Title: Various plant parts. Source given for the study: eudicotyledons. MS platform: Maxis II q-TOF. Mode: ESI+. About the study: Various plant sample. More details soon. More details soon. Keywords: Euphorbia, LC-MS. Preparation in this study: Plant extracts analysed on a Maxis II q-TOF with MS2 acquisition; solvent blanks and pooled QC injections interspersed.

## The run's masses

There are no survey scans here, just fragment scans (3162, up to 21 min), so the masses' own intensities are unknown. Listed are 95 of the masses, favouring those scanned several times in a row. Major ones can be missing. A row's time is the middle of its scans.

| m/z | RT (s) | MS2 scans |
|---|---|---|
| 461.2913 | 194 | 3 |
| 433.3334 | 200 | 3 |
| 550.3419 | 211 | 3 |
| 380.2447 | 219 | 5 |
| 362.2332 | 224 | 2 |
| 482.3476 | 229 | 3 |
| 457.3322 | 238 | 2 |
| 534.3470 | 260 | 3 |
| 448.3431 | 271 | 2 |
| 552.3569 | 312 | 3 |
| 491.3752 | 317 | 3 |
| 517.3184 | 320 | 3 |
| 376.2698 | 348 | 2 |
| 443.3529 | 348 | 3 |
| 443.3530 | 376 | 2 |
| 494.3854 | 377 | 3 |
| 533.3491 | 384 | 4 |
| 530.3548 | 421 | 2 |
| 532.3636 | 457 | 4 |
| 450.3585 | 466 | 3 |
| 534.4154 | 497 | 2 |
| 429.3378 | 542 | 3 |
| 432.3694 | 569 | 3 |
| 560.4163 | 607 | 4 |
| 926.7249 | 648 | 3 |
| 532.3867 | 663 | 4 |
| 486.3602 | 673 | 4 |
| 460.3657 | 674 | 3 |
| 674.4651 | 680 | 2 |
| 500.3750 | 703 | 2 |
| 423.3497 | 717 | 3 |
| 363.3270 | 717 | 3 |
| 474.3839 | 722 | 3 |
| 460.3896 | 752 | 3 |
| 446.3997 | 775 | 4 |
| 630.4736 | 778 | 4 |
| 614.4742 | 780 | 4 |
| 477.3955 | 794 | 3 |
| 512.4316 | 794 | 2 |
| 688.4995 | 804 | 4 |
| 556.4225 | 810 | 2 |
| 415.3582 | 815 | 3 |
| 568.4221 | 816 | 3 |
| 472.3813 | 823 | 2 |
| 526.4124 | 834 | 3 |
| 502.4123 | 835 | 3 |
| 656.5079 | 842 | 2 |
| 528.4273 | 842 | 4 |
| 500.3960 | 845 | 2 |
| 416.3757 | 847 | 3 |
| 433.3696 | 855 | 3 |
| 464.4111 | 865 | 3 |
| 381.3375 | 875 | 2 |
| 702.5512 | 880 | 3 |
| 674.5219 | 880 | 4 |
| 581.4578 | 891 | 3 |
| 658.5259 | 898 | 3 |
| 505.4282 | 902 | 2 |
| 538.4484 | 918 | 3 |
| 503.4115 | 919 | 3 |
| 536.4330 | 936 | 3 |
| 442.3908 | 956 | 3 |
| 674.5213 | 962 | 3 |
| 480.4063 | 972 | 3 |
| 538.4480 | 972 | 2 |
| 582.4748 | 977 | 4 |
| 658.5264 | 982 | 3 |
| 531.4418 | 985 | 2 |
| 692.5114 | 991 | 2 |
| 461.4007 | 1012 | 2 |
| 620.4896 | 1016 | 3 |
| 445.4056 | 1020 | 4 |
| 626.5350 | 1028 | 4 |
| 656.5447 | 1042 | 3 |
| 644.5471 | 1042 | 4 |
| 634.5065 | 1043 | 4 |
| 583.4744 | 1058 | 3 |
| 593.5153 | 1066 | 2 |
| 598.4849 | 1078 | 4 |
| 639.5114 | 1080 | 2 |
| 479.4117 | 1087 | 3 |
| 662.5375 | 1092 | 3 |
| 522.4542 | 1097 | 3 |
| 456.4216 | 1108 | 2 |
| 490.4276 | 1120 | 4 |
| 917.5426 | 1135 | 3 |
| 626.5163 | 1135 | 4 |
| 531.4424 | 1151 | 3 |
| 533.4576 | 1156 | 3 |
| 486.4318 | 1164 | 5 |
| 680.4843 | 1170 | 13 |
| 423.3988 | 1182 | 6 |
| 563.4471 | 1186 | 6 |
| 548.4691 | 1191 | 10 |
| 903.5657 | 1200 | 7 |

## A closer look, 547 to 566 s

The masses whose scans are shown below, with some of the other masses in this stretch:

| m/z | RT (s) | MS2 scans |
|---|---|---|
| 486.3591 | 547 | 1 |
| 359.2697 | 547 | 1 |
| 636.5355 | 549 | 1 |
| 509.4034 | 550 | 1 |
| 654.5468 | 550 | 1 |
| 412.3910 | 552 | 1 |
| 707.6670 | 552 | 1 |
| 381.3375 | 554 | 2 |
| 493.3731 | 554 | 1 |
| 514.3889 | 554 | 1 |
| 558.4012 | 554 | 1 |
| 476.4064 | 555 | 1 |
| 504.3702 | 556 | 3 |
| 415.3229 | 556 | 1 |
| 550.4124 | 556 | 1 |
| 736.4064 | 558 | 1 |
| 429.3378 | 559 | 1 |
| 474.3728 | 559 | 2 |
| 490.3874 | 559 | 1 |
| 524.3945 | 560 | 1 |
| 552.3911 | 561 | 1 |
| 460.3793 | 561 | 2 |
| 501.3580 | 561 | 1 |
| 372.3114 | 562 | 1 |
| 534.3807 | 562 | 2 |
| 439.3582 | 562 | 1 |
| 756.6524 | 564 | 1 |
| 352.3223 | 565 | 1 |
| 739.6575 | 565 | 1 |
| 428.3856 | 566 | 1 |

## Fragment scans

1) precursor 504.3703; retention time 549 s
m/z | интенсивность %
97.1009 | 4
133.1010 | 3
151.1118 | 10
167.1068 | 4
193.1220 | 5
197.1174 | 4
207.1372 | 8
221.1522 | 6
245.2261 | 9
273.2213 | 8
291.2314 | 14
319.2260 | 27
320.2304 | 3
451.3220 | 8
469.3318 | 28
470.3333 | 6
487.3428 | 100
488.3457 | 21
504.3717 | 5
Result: C30H50NO5+; most likely C30H46O5 as [M+NH4]+. No structure assigned.
Peak assignments:
- m/z 504.3717 C30H50NO5+ (precursor)
- m/z 487.3428 C30H47O5+ (loss of NH3)
- m/z 469.3318 C30H45O4+ (loss of H2O + NH3)
- m/z 451.3220 C30H43O3+ (loss of 2 H2O + NH3)
- m/z 319.2260 C20H31O3+
- m/z 291.2314 C19H31O2+
- m/z 273.2213 C19H29O+
- m/z 245.2261 C18H29+
- m/z 193.1220 C12H17O2+
- m/z 151.1118 C10H15O+

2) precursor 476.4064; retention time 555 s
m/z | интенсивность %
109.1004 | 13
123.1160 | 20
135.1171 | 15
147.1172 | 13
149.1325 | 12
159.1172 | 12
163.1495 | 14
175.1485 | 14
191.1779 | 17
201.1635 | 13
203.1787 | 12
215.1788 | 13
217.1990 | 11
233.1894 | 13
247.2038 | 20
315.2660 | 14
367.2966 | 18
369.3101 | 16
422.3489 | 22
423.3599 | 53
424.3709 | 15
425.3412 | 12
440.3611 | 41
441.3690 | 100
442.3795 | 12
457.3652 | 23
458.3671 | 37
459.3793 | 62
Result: Mass differences fit NH3 to 459.3793, H2O + NH3 to 441.3690. Formula: undetermined. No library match.

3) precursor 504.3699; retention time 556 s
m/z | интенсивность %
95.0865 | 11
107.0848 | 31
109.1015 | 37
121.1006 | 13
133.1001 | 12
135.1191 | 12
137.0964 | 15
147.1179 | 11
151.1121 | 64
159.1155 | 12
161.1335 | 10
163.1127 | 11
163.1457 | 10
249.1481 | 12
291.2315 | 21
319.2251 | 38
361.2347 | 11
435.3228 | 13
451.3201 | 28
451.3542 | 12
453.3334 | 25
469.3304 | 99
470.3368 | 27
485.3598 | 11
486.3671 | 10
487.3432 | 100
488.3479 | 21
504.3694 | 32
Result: C30H50NO5+; most likely C30H46O5 as [M+NH4]+. No structure assigned.
Peak assignments:
- m/z 504.3694 C30H50NO5+ (precursor)
- m/z 487.3432 C30H47O5+ (loss of NH3)
- m/z 469.3304 C30H45O4+ (loss of H2O + NH3)
- m/z 451.3201 C30H43O3+ (loss of 2 H2O + NH3)
- m/z 291.2315 C19H31O2+
- m/z 249.1481 C15H21O3+
- m/z 163.1127 C11H15O+
- m/z 151.1121 C10H15O+
- m/z 137.0964 C9H13O+
- m/z 109.1015 C8H13+
- m/z 95.0865 C7H11+

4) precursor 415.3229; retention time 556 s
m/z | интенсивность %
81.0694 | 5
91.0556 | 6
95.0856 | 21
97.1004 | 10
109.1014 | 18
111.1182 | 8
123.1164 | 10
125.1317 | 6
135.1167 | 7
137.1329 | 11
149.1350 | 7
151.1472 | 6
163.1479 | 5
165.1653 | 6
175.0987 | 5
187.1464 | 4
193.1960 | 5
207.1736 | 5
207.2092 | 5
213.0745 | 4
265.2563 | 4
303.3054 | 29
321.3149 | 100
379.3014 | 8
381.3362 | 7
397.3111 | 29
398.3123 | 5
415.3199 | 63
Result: Ion formula probably C27H43O3+.
Peak assignments:
- m/z 415.3199 C27H43O3+ (precursor)
- m/z 397.3111 C27H41O2+ (loss of H2O)
- m/z 379.3014 C27H39O+ (loss of 2 H2O)
- m/z 303.3054 C22H39+
- m/z 193.1960 C14H25+
- m/z 165.1653 C12H21+
- m/z 137.1329 C10H17+
- m/z 111.1182 C8H15+
- m/z 109.1014 C8H13+
- m/z 95.0856 C7H11+
- m/z 91.0556 C7H7+
- m/z 81.0694 C6H9+

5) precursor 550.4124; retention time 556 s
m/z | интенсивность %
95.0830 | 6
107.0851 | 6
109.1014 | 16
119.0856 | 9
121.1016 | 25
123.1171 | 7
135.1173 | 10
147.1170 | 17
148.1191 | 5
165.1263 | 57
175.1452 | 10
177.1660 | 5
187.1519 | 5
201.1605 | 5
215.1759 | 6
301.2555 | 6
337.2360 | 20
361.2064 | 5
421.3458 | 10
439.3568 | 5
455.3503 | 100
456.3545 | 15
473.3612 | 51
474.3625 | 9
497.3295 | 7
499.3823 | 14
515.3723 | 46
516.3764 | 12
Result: C32H56NO6+; most likely C32H52O6 as [M+NH4]+. No structure assigned.

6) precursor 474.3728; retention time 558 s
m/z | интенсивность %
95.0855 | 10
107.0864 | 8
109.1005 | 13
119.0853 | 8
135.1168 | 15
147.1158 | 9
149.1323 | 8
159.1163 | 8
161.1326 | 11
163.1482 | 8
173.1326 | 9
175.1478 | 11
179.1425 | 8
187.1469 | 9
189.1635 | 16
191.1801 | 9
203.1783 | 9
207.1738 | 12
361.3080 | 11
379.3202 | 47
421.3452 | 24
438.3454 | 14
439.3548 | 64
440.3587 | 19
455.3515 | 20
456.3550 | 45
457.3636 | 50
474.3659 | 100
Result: By mass alone: 173.1326 C13H17+, 119.0853 C9H11+, 107.0864 C8H11+, 95.0855 C7H11+. Formula: undetermined. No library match.

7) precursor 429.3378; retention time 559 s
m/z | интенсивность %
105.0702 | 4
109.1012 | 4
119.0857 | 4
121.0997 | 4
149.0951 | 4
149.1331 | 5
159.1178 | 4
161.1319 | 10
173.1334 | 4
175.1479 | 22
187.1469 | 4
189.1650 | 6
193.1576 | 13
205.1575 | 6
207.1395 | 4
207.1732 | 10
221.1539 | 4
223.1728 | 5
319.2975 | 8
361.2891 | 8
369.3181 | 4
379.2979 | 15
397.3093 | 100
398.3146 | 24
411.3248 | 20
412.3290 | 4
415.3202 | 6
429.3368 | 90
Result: C28H45O3+; most likely C28H44O3 as [M+H]+. No structure assigned.
Peak assignments:
- m/z 429.3368 C28H45O3+ (precursor)
- m/z 415.3202 C27H43O3+ (loss of CH2)
- m/z 411.3248 C28H43O2+ (loss of H2O)
- m/z 397.3093 C27H41O2+ (loss of CH4O)
- m/z 361.2891 C27H37+
- m/z 221.1539 C14H21O2+
- m/z 207.1395 C13H19O2+
- m/z 189.1650 C14H21+
- m/z 173.1334 C13H17+

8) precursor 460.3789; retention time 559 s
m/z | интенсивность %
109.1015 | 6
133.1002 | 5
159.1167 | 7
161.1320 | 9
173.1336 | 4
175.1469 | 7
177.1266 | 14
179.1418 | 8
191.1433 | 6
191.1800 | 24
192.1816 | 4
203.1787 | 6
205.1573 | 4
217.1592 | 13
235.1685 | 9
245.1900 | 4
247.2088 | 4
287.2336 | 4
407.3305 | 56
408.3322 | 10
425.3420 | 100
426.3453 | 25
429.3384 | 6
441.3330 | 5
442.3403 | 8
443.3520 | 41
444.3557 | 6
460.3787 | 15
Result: C29H50NO3+; most likely C29H46O3 as [M+NH4]+. No structure assigned.
Peak assignments:
- m/z 460.3787 C29H50NO3+ (precursor)
- m/z 443.3520 C29H47O3+ (loss of NH3)
- m/z 429.3384 C28H45O3+ (loss of CH5N)
- m/z 425.3420 C29H45O2+ (loss of H2O + NH3)
- m/z 407.3305 C29H43O+ (loss of 2 H2O + NH3)
- m/z 245.1900 C17H25O+
- m/z 217.1592 C15H21O+
- m/z 191.1800 C14H23+
- m/z 191.1433 C13H19O+
- m/z 173.1336 C13H17+
- m/z 109.1015 C8H13+

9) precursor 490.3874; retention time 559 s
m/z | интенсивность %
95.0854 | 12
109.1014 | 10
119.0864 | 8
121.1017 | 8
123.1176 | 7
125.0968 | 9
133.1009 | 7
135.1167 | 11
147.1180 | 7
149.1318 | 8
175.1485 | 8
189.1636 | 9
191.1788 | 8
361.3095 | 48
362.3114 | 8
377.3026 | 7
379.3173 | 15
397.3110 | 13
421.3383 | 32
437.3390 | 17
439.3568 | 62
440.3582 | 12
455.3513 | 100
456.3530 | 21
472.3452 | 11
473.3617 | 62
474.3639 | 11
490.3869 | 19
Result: Ion formula C30H52NO4+; adduct and structure open.
Peak assignments:
- m/z 490.3869 C30H52NO4+ (precursor)
- m/z 473.3617 C30H49O4+ (loss of NH3)
- m/z 455.3513 C30H47O3+ (loss of H2O + NH3)
- m/z 421.3383 C29H43NO+•
- m/z 397.3110 C27H41O2+
- m/z 361.3095 C24H41O2+
- m/z 189.1636 C14H21+
- m/z 125.0968 C8H13O+
- m/z 119.0864 C9H11+
- m/z 109.1014 C8H13+
- m/z 95.0854 C7H11+

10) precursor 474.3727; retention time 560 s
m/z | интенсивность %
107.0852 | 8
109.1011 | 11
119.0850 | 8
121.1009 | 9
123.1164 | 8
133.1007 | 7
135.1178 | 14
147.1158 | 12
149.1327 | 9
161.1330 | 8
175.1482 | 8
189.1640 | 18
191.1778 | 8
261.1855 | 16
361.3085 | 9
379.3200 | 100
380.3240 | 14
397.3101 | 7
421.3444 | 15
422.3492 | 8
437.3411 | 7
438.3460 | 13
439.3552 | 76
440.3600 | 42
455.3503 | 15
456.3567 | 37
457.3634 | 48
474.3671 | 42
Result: By mass alone: 109.1011 C8H13+. Formula: undetermined. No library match.

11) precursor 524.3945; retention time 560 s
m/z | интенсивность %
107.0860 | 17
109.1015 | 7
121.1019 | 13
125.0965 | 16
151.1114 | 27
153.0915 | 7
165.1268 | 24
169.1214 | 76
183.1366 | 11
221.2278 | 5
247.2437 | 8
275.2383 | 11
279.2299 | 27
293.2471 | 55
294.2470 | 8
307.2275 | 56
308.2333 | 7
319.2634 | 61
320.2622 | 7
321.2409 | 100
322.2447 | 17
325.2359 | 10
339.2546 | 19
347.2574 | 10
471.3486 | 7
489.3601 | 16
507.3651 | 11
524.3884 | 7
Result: Ion formula probably C30H54NO6+.
Peak assignments:
- m/z 489.3601 C30H49O5+ (loss of H2O + NH3)
- m/z 471.3486 C30H47O4+ (loss of 2 H2O + NH3)
- m/z 347.2574 C22H35O3+
- m/z 339.2546 C20H35O4+
- m/z 319.2634 C21H35O2+
- m/z 307.2275 C19H31O3+
- m/z 293.2471 C19H33O2+
- m/z 275.2383 C19H31O+
- m/z 247.2437 C18H31+
- m/z 221.2278 C16H29+
- m/z 153.0915 C9H13O2+
- m/z 151.1114 C10H15O+
- m/z 125.0965 C8H13O+
- m/z 109.1015 C8H13+
- m/z 107.0860 C8H11+

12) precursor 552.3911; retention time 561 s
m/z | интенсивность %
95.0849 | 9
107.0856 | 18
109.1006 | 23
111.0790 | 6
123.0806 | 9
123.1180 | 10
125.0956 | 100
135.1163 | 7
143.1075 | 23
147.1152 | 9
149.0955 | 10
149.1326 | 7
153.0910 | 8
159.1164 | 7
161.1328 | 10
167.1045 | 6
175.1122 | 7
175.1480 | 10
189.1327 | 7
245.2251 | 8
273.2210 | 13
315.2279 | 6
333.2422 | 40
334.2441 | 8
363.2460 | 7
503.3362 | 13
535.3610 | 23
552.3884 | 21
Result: Ion formula probably C31H54NO7+.
Peak assignments:
- m/z 552.3884 C31H54NO7+ (precursor)
- m/z 503.3362 C30H47O6+
- m/z 333.2422 C21H33O3+
- m/z 273.2210 C19H29O+
- m/z 175.1122 C12H15O+
- m/z 153.0910 C9H13O2+
- m/z 143.1075 C8H15O2+
- m/z 125.0956 C8H13O+
- m/z 123.0806 C8H11O+
- m/z 109.1006 C8H13+
- m/z 107.0856 C8H11+
- m/z 95.0849 C7H11+

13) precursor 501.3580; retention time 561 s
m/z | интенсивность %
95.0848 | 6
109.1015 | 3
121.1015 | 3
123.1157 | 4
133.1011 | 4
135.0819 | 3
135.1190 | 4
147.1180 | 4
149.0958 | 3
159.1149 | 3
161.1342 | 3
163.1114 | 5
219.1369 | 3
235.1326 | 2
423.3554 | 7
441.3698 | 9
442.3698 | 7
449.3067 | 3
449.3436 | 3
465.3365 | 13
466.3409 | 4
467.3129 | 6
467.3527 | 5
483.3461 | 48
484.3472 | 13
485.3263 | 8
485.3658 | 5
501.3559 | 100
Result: Ion formula probably C31H49O5+.
Peak assignments:
- m/z 501.3559 C31H49O5+ (precursor)
- m/z 485.3263 C30H45O5+ (loss of CH4)
- m/z 483.3461 C31H47O4+ (loss of H2O)
- m/z 465.3365 C31H45O3+ (loss of 2 H2O)
- m/z 449.3067 C30H41O3+
- m/z 235.1326 C14H19O3+
- m/z 163.1114 C11H15O+
- m/z 149.0958 C10H13O+
- m/z 135.0819 C9H11O+
- m/z 109.1015 C8H13+

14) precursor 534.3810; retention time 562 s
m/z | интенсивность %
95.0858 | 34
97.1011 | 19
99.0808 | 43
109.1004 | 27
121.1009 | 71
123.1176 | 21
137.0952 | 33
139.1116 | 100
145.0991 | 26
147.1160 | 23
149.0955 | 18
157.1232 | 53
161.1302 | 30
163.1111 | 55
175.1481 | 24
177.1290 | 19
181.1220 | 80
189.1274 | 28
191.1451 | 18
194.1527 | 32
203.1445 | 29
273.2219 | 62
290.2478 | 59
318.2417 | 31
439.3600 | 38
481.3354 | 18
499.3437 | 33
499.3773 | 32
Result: Ion formula probably C31H52NO6+.
Peak assignments:
- m/z 499.3437 C31H47O5+ (loss of H2O + NH3)
- m/z 481.3354 C31H45O4+ (loss of 2 H2O + NH3)
- m/z 439.3600 C30H47O2+ (loss of CH5NO4)
- m/z 290.2478 C19H32NO+
- m/z 273.2219 C19H29O+
- m/z 203.1445 C14H19O+
- m/z 191.1451 C13H19O+
- m/z 189.1274 C13H17O+
- m/z 181.1220 C11H17O2+
- m/z 177.1290 C12H17O+
- m/z 157.1232 C9H17O2+
- m/z 139.1116 C9H15O+
- m/z 99.0808 C6H11O+
- m/z 97.1011 C7H13+
- m/z 95.0858 C7H11+

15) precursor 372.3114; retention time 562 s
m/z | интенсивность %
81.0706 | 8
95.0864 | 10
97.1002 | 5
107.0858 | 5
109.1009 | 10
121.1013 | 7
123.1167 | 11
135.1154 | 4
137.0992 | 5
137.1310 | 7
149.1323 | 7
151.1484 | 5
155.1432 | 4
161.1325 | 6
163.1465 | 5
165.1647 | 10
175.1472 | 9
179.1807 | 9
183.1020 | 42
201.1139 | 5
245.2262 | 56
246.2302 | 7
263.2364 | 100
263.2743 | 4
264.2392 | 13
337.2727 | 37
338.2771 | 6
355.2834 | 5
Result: C21H42NO4+; most likely C21H38O4 as [M+NH4]+. No structure assigned.
Peak assignments:
- m/z 355.2834 C21H39O4+ (loss of NH3)
- m/z 263.2364 C18H31O+
- m/z 245.2262 C18H29+
- m/z 201.1139 C10H17O4+
- m/z 183.1020 C10H15O3+
- m/z 179.1807 C13H23+
- m/z 165.1647 C12H21+
- m/z 155.1432 C10H19O+
- m/z 151.1484 C11H19+
- m/z 109.1009 C8H13+
- m/z 107.0858 C8H11+
- m/z 95.0864 C7H11+
- m/z 81.0706 C6H9+

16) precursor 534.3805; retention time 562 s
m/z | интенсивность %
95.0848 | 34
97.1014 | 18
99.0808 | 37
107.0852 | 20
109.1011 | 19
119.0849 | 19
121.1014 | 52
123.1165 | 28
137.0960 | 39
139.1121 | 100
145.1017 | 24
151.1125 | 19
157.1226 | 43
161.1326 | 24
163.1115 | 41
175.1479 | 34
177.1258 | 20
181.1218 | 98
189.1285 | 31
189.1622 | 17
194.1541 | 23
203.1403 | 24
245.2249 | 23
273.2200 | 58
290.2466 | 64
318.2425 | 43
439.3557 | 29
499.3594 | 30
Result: Ion formula probably C31H52NO6+.
Peak assignments:
- m/z 318.2425 C20H32NO2+
- m/z 194.1541 C12H20NO+
- m/z 189.1285 C13H17O+
- m/z 181.1218 C11H17O2+
- m/z 163.1115 C11H15O+
- m/z 157.1226 C9H17O2+
- m/z 151.1125 C10H15O+
- m/z 145.1017 C11H13+
- m/z 139.1121 C9H15O+
- m/z 137.0960 C9H13O+
- m/z 119.0849 C9H11+
- m/z 109.1011 C8H13+
- m/z 107.0852 C8H11+
- m/z 99.0808 C6H11O+
- m/z 97.1014 C7H13+

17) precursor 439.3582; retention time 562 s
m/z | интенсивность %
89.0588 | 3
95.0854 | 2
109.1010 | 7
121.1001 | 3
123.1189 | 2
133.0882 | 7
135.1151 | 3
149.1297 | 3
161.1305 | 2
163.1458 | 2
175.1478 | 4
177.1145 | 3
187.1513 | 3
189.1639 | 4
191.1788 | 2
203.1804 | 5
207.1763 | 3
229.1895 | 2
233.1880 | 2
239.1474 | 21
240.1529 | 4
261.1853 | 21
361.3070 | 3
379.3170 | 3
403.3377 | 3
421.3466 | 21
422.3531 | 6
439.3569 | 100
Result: Ion formula probably C30H47O2+. A better scan would help confirm this.
Peak assignments:
- m/z 439.3569 C30H47O2+ (precursor)
- m/z 422.3531 C30H46O+•
- m/z 421.3466 C30H45O+ (loss of H2O)
- m/z 403.3377 C30H43+ (loss of 2 H2O)
- m/z 261.1853 C17H25O2+
- m/z 207.1763 C14H23O+
- m/z 203.1804 C15H23+
- m/z 189.1639 C14H21+
- m/z 109.1010 C8H13+
- m/z 95.0854 C7H11+

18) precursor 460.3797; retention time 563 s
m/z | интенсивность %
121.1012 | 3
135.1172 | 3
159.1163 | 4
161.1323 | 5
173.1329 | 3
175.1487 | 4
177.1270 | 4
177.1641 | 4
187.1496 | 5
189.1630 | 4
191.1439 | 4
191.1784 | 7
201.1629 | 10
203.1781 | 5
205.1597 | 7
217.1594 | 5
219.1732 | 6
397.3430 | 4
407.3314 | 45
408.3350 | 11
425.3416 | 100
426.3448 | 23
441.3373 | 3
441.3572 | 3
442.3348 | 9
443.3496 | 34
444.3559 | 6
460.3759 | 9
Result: C29H50NO3+; most likely C29H46O3 as [M+NH4]+. No structure assigned. A better scan would help confirm this.
Peak assignments:
- m/z 460.3759 C29H50NO3+ (precursor)
- m/z 425.3416 C29H45O2+ (loss of H2O + NH3)
- m/z 407.3314 C29H43O+ (loss of 2 H2O + NH3)
- m/z 217.1594 C15H21O+
- m/z 205.1597 C14H21O+
- m/z 187.1496 C14H19+
- m/z 177.1270 C12H17O+

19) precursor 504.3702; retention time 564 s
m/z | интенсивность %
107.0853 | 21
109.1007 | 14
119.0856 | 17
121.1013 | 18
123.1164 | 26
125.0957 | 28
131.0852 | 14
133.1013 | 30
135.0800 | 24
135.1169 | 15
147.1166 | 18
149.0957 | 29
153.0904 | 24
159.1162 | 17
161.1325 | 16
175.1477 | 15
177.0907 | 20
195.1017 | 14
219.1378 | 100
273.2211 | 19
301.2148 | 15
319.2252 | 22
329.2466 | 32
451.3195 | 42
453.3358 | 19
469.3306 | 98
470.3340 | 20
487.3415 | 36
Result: C30H50NO5+; most likely C30H46O5 as [M+NH4]+. No structure assigned.
Peak assignments:
- m/z 487.3415 C30H47O5+ (loss of NH3)
- m/z 469.3306 C30H45O4+ (loss of H2O + NH3)
- m/z 451.3195 C30H43O3+ (loss of 2 H2O + NH3)
- m/z 329.2466 C22H33O2+
- m/z 273.2211 C19H29O+
- m/z 219.1378 C14H19O2+
- m/z 195.1017 C11H15O3+
- m/z 177.0907 C11H13O2+
- m/z 149.0957 C10H13O+
- m/z 135.0800 C9H11O+
- m/z 131.0852 C10H11+
- m/z 125.0957 C8H13O+
- m/z 119.0856 C9H11+
- m/z 109.1007 C8H13+
- m/z 107.0853 C8H11+

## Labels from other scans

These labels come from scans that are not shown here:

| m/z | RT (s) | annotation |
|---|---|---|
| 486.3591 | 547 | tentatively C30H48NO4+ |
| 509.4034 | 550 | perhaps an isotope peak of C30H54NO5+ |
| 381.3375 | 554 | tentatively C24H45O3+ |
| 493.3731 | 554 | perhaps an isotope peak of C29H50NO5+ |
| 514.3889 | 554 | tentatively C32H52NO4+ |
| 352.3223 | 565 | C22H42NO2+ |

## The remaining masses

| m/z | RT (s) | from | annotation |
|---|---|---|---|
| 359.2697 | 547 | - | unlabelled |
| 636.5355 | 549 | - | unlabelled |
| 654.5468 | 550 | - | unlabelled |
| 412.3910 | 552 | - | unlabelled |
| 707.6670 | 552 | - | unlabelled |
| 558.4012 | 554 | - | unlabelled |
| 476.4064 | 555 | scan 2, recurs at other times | unlabelled (perhaps background, or a peak's tail) |
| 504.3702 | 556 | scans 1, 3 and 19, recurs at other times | probably C30H46O5 [M+NH4]+ (perhaps background, or a peak's tail) |
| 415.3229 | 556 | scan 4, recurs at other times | tentatively C27H43O3+ (perhaps background, or a peak's tail) |
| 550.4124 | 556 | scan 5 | probably C32H52O6 [M+NH4]+ |
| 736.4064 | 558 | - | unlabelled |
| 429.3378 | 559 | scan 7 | probably C28H44O3 [M+H]+ |
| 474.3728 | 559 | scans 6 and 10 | unlabelled |
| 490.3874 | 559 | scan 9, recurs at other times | C30H52NO4+ (perhaps background, or a peak's tail) |
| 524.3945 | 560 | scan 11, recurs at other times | tentatively C30H54NO6+ (perhaps background, or a peak's tail) |
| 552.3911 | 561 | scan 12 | tentatively C31H54NO7+ |
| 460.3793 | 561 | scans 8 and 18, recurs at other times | probably C29H46O3 [M+NH4]+ (perhaps background, or a peak's tail) |
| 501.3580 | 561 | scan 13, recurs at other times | tentatively C31H49O5+ (perhaps background, or a peak's tail) |
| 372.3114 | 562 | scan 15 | probably C21H38O4 [M+NH4]+ |
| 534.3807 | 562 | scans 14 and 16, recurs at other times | tentatively C31H52NO6+ (perhaps background, or a peak's tail) |
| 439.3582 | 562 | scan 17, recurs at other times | tentatively C30H47O2+ (perhaps background, or a peak's tail) |
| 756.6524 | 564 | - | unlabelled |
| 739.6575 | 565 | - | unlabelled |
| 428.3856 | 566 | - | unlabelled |